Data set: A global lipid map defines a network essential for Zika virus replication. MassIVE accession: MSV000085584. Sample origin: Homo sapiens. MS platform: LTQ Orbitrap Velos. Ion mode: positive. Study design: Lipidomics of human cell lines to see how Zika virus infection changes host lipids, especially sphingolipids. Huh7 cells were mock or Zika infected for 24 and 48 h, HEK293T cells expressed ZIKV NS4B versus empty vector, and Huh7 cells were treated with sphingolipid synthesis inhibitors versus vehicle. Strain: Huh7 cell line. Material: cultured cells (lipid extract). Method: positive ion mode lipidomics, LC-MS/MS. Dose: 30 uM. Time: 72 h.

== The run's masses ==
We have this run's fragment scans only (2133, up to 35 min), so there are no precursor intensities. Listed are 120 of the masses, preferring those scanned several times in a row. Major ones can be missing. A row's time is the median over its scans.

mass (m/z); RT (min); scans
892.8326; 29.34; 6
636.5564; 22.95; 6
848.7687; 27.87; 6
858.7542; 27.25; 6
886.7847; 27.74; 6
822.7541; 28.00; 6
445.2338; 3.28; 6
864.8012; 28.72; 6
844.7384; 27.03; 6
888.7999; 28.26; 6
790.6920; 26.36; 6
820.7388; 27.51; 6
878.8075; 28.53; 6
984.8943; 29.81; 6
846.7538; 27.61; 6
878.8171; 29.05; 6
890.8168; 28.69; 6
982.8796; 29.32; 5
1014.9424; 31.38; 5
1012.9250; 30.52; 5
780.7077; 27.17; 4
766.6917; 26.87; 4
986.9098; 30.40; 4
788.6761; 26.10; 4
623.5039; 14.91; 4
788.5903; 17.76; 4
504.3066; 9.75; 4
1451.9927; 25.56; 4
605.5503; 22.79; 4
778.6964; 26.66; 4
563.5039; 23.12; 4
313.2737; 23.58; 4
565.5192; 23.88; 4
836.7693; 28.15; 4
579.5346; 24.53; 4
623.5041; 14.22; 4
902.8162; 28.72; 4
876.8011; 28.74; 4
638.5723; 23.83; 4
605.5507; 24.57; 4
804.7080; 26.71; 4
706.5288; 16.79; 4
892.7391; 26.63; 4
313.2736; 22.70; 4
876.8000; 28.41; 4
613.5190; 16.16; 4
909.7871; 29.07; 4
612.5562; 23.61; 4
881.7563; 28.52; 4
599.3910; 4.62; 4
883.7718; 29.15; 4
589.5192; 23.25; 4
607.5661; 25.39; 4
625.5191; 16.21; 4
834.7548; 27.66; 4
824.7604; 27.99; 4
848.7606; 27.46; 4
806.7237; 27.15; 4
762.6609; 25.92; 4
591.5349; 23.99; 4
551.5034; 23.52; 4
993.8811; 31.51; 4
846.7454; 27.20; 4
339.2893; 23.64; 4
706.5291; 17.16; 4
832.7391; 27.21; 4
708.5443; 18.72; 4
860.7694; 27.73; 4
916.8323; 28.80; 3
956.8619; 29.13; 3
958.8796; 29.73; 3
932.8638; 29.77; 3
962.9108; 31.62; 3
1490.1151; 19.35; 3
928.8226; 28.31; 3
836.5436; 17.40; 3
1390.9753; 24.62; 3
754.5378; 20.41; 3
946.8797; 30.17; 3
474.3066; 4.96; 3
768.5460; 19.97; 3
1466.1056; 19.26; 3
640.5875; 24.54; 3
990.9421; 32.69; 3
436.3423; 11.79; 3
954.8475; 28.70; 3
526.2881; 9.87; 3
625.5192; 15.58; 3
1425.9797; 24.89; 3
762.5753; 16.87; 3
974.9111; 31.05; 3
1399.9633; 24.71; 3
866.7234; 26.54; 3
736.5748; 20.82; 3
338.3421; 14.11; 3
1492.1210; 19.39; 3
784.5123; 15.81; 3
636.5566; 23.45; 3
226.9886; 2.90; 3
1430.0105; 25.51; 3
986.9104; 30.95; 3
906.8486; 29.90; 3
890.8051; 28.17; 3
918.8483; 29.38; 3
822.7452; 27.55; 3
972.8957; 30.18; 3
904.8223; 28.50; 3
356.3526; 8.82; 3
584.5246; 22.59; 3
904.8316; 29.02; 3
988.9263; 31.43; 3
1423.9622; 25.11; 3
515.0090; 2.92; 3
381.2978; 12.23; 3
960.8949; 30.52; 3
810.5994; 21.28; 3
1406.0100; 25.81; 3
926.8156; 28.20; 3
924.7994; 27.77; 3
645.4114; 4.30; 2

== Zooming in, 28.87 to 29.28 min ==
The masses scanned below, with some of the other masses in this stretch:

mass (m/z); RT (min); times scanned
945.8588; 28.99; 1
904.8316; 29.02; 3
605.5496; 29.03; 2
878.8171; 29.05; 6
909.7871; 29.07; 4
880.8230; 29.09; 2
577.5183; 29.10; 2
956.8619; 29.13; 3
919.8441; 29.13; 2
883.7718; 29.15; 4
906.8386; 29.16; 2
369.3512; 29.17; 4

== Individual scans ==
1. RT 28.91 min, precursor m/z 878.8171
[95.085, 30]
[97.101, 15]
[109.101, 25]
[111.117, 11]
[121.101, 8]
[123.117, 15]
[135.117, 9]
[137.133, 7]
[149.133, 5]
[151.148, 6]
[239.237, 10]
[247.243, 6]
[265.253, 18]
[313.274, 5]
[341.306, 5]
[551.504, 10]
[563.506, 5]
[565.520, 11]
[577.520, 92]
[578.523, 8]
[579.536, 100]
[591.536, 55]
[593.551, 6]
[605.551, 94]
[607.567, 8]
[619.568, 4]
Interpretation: triacylglycerol; TG 52:1; C55H104O6; [M+NH4]+. Only the total of carbons and double bonds is known.
Peak formulas, by exact mass: 95.085 = C7H11+; 97.101 = C7H13+; 109.101 = C8H13+; 111.117 = C8H15+; 121.101 = C9H13+; 123.117 = C9H15+; 135.117 = C10H15+; 137.133 = C10H17+; 149.133 = C11H17+; 151.148 = C11H19+; 239.237 = C16H31O+; 247.243 = C18H31+; 265.253 = C18H33O+; 313.274 = C19H37O3+; 341.306 = C21H41O3+; 551.504 = C35H67O4+; 563.506 = C36H67O4+; 565.520 = C36H69O4+; 577.520 = C37H69O4+; 579.536 = C37H71O4+; 591.536 = C38H71O4+; 593.551 = C38H73O4+; 605.551 = C39H73O4+; 607.567 = C39H75O4+; 619.568 = C40H75O4+

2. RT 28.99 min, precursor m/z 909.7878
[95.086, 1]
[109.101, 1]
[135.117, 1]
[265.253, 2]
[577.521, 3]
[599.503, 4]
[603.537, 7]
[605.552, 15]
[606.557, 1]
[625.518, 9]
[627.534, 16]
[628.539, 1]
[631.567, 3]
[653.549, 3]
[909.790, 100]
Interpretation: Ion C57H106NaO6+, likely [M+Na]+ of C57H106O6; structure open. Likely class: Glycerolipids.
Peak formulas, by exact mass: 95.086 = C7H11+; 109.101 = C8H13+; 135.117 = C10H15+; 265.253 = C18H33O+; 577.521 = C37H69O4+; 603.537 = C39H71O4+; 625.518 = C39H70NaO4+; 653.549 = C41H74NaO4+; 909.790 = C57H106NaO6+ precursor

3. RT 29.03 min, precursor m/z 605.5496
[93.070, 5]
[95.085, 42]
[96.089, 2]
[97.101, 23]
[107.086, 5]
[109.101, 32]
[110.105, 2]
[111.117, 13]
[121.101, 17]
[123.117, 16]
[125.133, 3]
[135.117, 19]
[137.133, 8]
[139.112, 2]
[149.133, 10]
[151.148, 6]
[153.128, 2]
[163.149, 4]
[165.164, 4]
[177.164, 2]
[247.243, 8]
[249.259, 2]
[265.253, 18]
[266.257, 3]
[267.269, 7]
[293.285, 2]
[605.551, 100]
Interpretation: Ion formula C39H73O4+; adduct and structure open. Likely class: Glycerolipids.
Peak formulas, by exact mass: 93.070 = C7H9+; 95.085 = C7H11+; 97.101 = C7H13+; 107.086 = C8H11+; 109.101 = C8H13+; 111.117 = C8H15+; 121.101 = C9H13+; 123.117 = C9H15+; 125.133 = C9H17+; 135.117 = C10H15+; 137.133 = C10H17+; 139.112 = C9H15O+; 149.133 = C11H17+; 151.148 = C11H19+; 153.128 = C10H17O+; 163.149 = C12H19+; 165.164 = C12H21+; 177.164 = C13H21+; 247.243 = C18H31+; 249.259 = C18H33+; 265.253 = C18H33O+; 267.269 = C18H35O+; 293.285 = C20H37O+; 605.551 = C39H73O4+ precursor

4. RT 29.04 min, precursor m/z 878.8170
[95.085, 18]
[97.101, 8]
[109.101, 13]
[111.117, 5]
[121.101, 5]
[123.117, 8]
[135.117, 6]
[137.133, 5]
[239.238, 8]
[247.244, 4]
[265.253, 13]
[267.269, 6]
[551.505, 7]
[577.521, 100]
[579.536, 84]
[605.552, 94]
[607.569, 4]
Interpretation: Lipid: TG 52:1 (C55H104O6, [M+NH4]+).
Peak formulas, by exact mass: 95.085 = C7H11+; 97.101 = C7H13+; 109.101 = C8H13+; 111.117 = C8H15+; 121.101 = C9H13+; 123.117 = C9H15+; 135.117 = C10H15+; 137.133 = C10H17+; 239.238 = C16H31O+; 265.253 = C18H33O+; 267.269 = C18H35O+; 551.505 = C35H67O4+; 577.521 = C37H69O4+; 579.536 = C37H71O4+; 605.552 = C39H73O4+; 607.569 = C39H75O4+

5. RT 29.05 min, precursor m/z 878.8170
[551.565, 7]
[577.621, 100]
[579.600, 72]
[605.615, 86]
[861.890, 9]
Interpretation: Best ion formula, uncertain: C55H108NO6+. This scan alone may not settle the call.

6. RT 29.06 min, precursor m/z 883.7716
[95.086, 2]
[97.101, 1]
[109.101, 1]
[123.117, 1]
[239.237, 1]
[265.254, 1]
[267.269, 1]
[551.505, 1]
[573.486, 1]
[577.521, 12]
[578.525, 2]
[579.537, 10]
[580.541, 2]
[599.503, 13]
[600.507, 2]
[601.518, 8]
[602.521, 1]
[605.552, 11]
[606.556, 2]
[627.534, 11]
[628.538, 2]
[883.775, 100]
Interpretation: Ion C55H104NaO6+, likely [M+Na]+ of C55H104O6; structure open. Likely class: Glycerolipids.
Peak formulas, by exact mass: 95.086 = C7H11+; 97.101 = C7H13+; 109.101 = C8H13+; 123.117 = C9H15+; 239.237 = C16H31O+; 265.254 = C18H33O+; 267.269 = C18H35O+; 551.505 = C35H67O4+; 577.521 = C37H69O4+; 579.537 = C37H71O4+; 599.503 = C37H68NaO4+; 627.534 = C39H72NaO4+; 883.775 = C55H104NaO6+ precursor

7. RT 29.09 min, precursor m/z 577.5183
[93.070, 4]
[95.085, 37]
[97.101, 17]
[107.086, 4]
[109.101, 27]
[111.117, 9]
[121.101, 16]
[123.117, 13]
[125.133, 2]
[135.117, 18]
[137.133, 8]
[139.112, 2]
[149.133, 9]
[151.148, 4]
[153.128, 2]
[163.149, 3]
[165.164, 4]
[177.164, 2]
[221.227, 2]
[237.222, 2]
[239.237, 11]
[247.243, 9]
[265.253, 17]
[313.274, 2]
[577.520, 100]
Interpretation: Ion formula C37H69O4+; adduct and structure open. Likely class: Glycerolipids.
Peak formulas, by exact mass: 93.070 = C7H9+; 95.085 = C7H11+; 97.101 = C7H13+; 107.086 = C8H11+; 109.101 = C8H13+; 111.117 = C8H15+; 121.101 = C9H13+; 123.117 = C9H15+; 125.133 = C9H17+; 135.117 = C10H15+; 137.133 = C10H17+; 139.112 = C9H15O+; 149.133 = C11H17+; 151.148 = C11H19+; 153.128 = C10H17O+; 163.149 = C12H19+; 165.164 = C12H21+; 177.164 = C13H21+; 221.227 = C16H29+; 237.222 = C16H29O+; 239.237 = C16H31O+; 247.243 = C18H31+; 265.253 = C18H33O+; 313.274 = C19H37O3+; 577.520 = C37H69O4+ precursor

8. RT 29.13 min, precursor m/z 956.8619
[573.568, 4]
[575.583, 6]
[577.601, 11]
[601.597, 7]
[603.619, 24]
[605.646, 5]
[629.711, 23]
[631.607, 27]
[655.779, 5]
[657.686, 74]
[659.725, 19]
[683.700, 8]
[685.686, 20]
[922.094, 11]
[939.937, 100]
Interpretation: Best ion formula, uncertain: C61H114NO6+.

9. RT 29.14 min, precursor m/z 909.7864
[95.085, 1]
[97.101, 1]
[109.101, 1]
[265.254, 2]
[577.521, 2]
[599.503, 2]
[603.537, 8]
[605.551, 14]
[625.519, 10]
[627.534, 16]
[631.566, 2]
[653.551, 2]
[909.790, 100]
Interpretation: Best ion formula, uncertain: C57H106NaO6+.
Peak formulas, by exact mass: 95.085 = C7H11+; 97.101 = C7H13+; 109.101 = C8H13+; 265.254 = C18H33O+; 577.521 = C37H69O4+; 603.537 = C39H71O4+; 625.519 = C39H70NaO4+; 653.551 = C41H74NaO4+; 909.790 = C57H106NaO6+ precursor

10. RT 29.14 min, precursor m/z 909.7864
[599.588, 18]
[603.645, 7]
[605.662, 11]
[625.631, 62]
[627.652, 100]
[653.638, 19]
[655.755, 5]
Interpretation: Ion formula C57H106NaO6+; adduct and structure open. This scan alone may not settle the call.

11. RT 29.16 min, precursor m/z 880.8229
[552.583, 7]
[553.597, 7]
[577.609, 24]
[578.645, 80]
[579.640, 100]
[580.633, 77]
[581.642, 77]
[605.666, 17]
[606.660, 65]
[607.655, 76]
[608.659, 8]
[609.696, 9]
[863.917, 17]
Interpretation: Ion formula C55H108NO6+; adduct and structure open. What was isolated is the M+2 isotope of that ion.

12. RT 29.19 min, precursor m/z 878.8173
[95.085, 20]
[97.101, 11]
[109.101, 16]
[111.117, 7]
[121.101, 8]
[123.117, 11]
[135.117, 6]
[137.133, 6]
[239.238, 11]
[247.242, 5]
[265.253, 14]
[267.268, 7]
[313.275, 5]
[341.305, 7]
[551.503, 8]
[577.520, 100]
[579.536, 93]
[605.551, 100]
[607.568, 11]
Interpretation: triacylglycerol; TG 52:1; C55H104O6; [M+NH4]+.
Peak formulas, by exact mass: 95.085 = C7H11+; 97.101 = C7H13+; 109.101 = C8H13+; 111.117 = C8H15+; 121.101 = C9H13+; 123.117 = C9H15+; 135.117 = C10H15+; 137.133 = C10H17+; 239.238 = C16H31O+; 247.242 = C18H31+; 265.253 = C18H33O+; 267.268 = C18H35O+; 313.275 = C19H37O3+; 341.305 = C21H41O3+; 551.503 = C35H67O4+; 577.520 = C37H69O4+; 579.536 = C37H71O4+; 605.551 = C39H73O4+; 607.568 = C39H75O4+

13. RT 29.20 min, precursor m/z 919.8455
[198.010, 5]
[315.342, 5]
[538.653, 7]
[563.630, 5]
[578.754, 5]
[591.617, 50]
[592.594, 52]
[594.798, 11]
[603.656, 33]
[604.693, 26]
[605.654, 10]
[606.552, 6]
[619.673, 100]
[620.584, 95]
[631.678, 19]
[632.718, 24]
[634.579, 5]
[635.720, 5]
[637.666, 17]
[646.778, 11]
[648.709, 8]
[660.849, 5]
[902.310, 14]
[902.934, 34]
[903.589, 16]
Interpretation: Ion formula C57H111N2O6+; adduct and structure open. This ion alone may not settle the call.
Peak formulas, by exact mass: 591.617 = C39H79N2O+; 603.656 = C41H83N2+; 631.678 = C44H87O+; 634.579 = C40H76NO4+; 635.720 = C43H91N2+; 637.666 = C46H85+

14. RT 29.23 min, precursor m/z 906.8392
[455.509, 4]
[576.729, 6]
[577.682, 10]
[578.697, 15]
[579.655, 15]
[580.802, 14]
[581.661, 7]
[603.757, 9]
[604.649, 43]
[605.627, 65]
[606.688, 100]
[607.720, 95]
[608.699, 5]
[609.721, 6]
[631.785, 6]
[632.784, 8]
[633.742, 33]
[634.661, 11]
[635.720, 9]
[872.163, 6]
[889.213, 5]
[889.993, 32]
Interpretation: Best ion formula, uncertain: C57H110NO6+. What was isolated is the M+2 isotope of that ion.

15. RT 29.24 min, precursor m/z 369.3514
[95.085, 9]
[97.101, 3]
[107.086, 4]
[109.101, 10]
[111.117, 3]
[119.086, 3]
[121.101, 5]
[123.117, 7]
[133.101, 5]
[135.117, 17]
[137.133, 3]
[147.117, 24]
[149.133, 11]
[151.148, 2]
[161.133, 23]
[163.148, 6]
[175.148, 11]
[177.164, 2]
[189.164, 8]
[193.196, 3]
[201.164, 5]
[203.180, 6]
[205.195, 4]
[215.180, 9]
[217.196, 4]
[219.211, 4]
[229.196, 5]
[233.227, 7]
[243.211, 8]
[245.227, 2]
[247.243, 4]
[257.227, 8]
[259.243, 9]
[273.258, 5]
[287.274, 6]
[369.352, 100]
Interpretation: Ion formula C27H45+; adduct and structure open. Likely class: Steroids and steroid derivatives.
Peak formulas, by exact mass: 95.085 = C7H11+; 97.101 = C7H13+; 107.086 = C8H11+; 109.101 = C8H13+; 111.117 = C8H15+; 119.086 = C9H11+; 121.101 = C9H13+; 123.117 = C9H15+; 133.101 = C10H13+; 135.117 = C10H15+; 137.133 = C10H17+; 147.117 = C11H15+; 149.133 = C11H17+; 151.148 = C11H19+; 161.133 = C12H17+; 163.148 = C12H19+; 175.148 = C13H19+; 177.164 = C13H21+; 189.164 = C14H21+; 193.196 = C14H25+; 201.164 = C15H21+; 203.180 = C15H23+; 205.195 = C15H25+; 215.180 = C16H23+; 217.196 = C16H25+; 219.211 = C16H27+; 229.196 = C17H25+; 233.227 = C17H29+; 243.211 = C18H27+; 245.227 = C18H29+; 247.243 = C18H31+; 257.227 = C19H29+; 259.243 = C19H31+; 273.258 = C20H33+ loss of C7H12; 287.274 = C21H35+ loss of C6H10; 369.352 = C27H45+ precursor

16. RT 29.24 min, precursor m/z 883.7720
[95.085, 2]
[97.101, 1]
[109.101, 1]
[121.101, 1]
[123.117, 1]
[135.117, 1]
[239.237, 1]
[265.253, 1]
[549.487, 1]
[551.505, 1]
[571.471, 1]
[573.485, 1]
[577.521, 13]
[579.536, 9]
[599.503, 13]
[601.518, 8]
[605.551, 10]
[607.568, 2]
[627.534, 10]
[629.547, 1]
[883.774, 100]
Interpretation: Ion C55H104NaO6+, likely [M+Na]+ of C55H104O6; structure open. Likely class: Glycerolipids.
Peak formulas, by exact mass: 95.085 = C7H11+; 97.101 = C7H13+; 109.101 = C8H13+; 121.101 = C9H13+; 123.117 = C9H15+; 135.117 = C10H15+; 239.237 = C16H31O+; 265.253 = C18H33O+; 551.505 = C35H67O4+; 571.471 = C35H64NaO4+; 573.485 = C35H66NaO4+; 599.503 = C37H68NaO4+; 607.568 = C39H75O4+; 627.534 = C39H72NaO4+; 629.547 = C39H74NaO4+; 883.774 = C55H104NaO6+ precursor

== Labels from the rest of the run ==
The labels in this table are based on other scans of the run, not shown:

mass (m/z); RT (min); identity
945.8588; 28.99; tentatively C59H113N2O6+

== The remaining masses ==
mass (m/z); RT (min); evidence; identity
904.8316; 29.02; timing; probably [M+NH4]+ of the molecule that gives 909.7871 (C57H106O6)
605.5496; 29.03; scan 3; C39H73O4+
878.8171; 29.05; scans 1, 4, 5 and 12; TG 52:1, C55H104O6 [M+NH4]+
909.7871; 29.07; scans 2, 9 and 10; probably C57H106O6 [M+Na]+
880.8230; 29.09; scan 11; perhaps an isotope peak of C55H108NO6+
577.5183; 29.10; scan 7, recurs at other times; C37H69O4+ (perhaps background, or a peak's tail)
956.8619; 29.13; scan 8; tentatively C61H114NO6+
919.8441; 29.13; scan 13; probably C57H111N2O6+
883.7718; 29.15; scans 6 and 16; probably C55H104O6 [M+Na]+
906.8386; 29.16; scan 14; perhaps an isotope peak of C57H110NO6+
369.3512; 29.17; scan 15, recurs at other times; C27H45+ (perhaps background, or a peak's tail)

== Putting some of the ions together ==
- At 29.07 min, 2 masses probably come from one molecule, C57H106O6: 909.7871 [M+Na]+ and 904.8316 [M+NH4]+.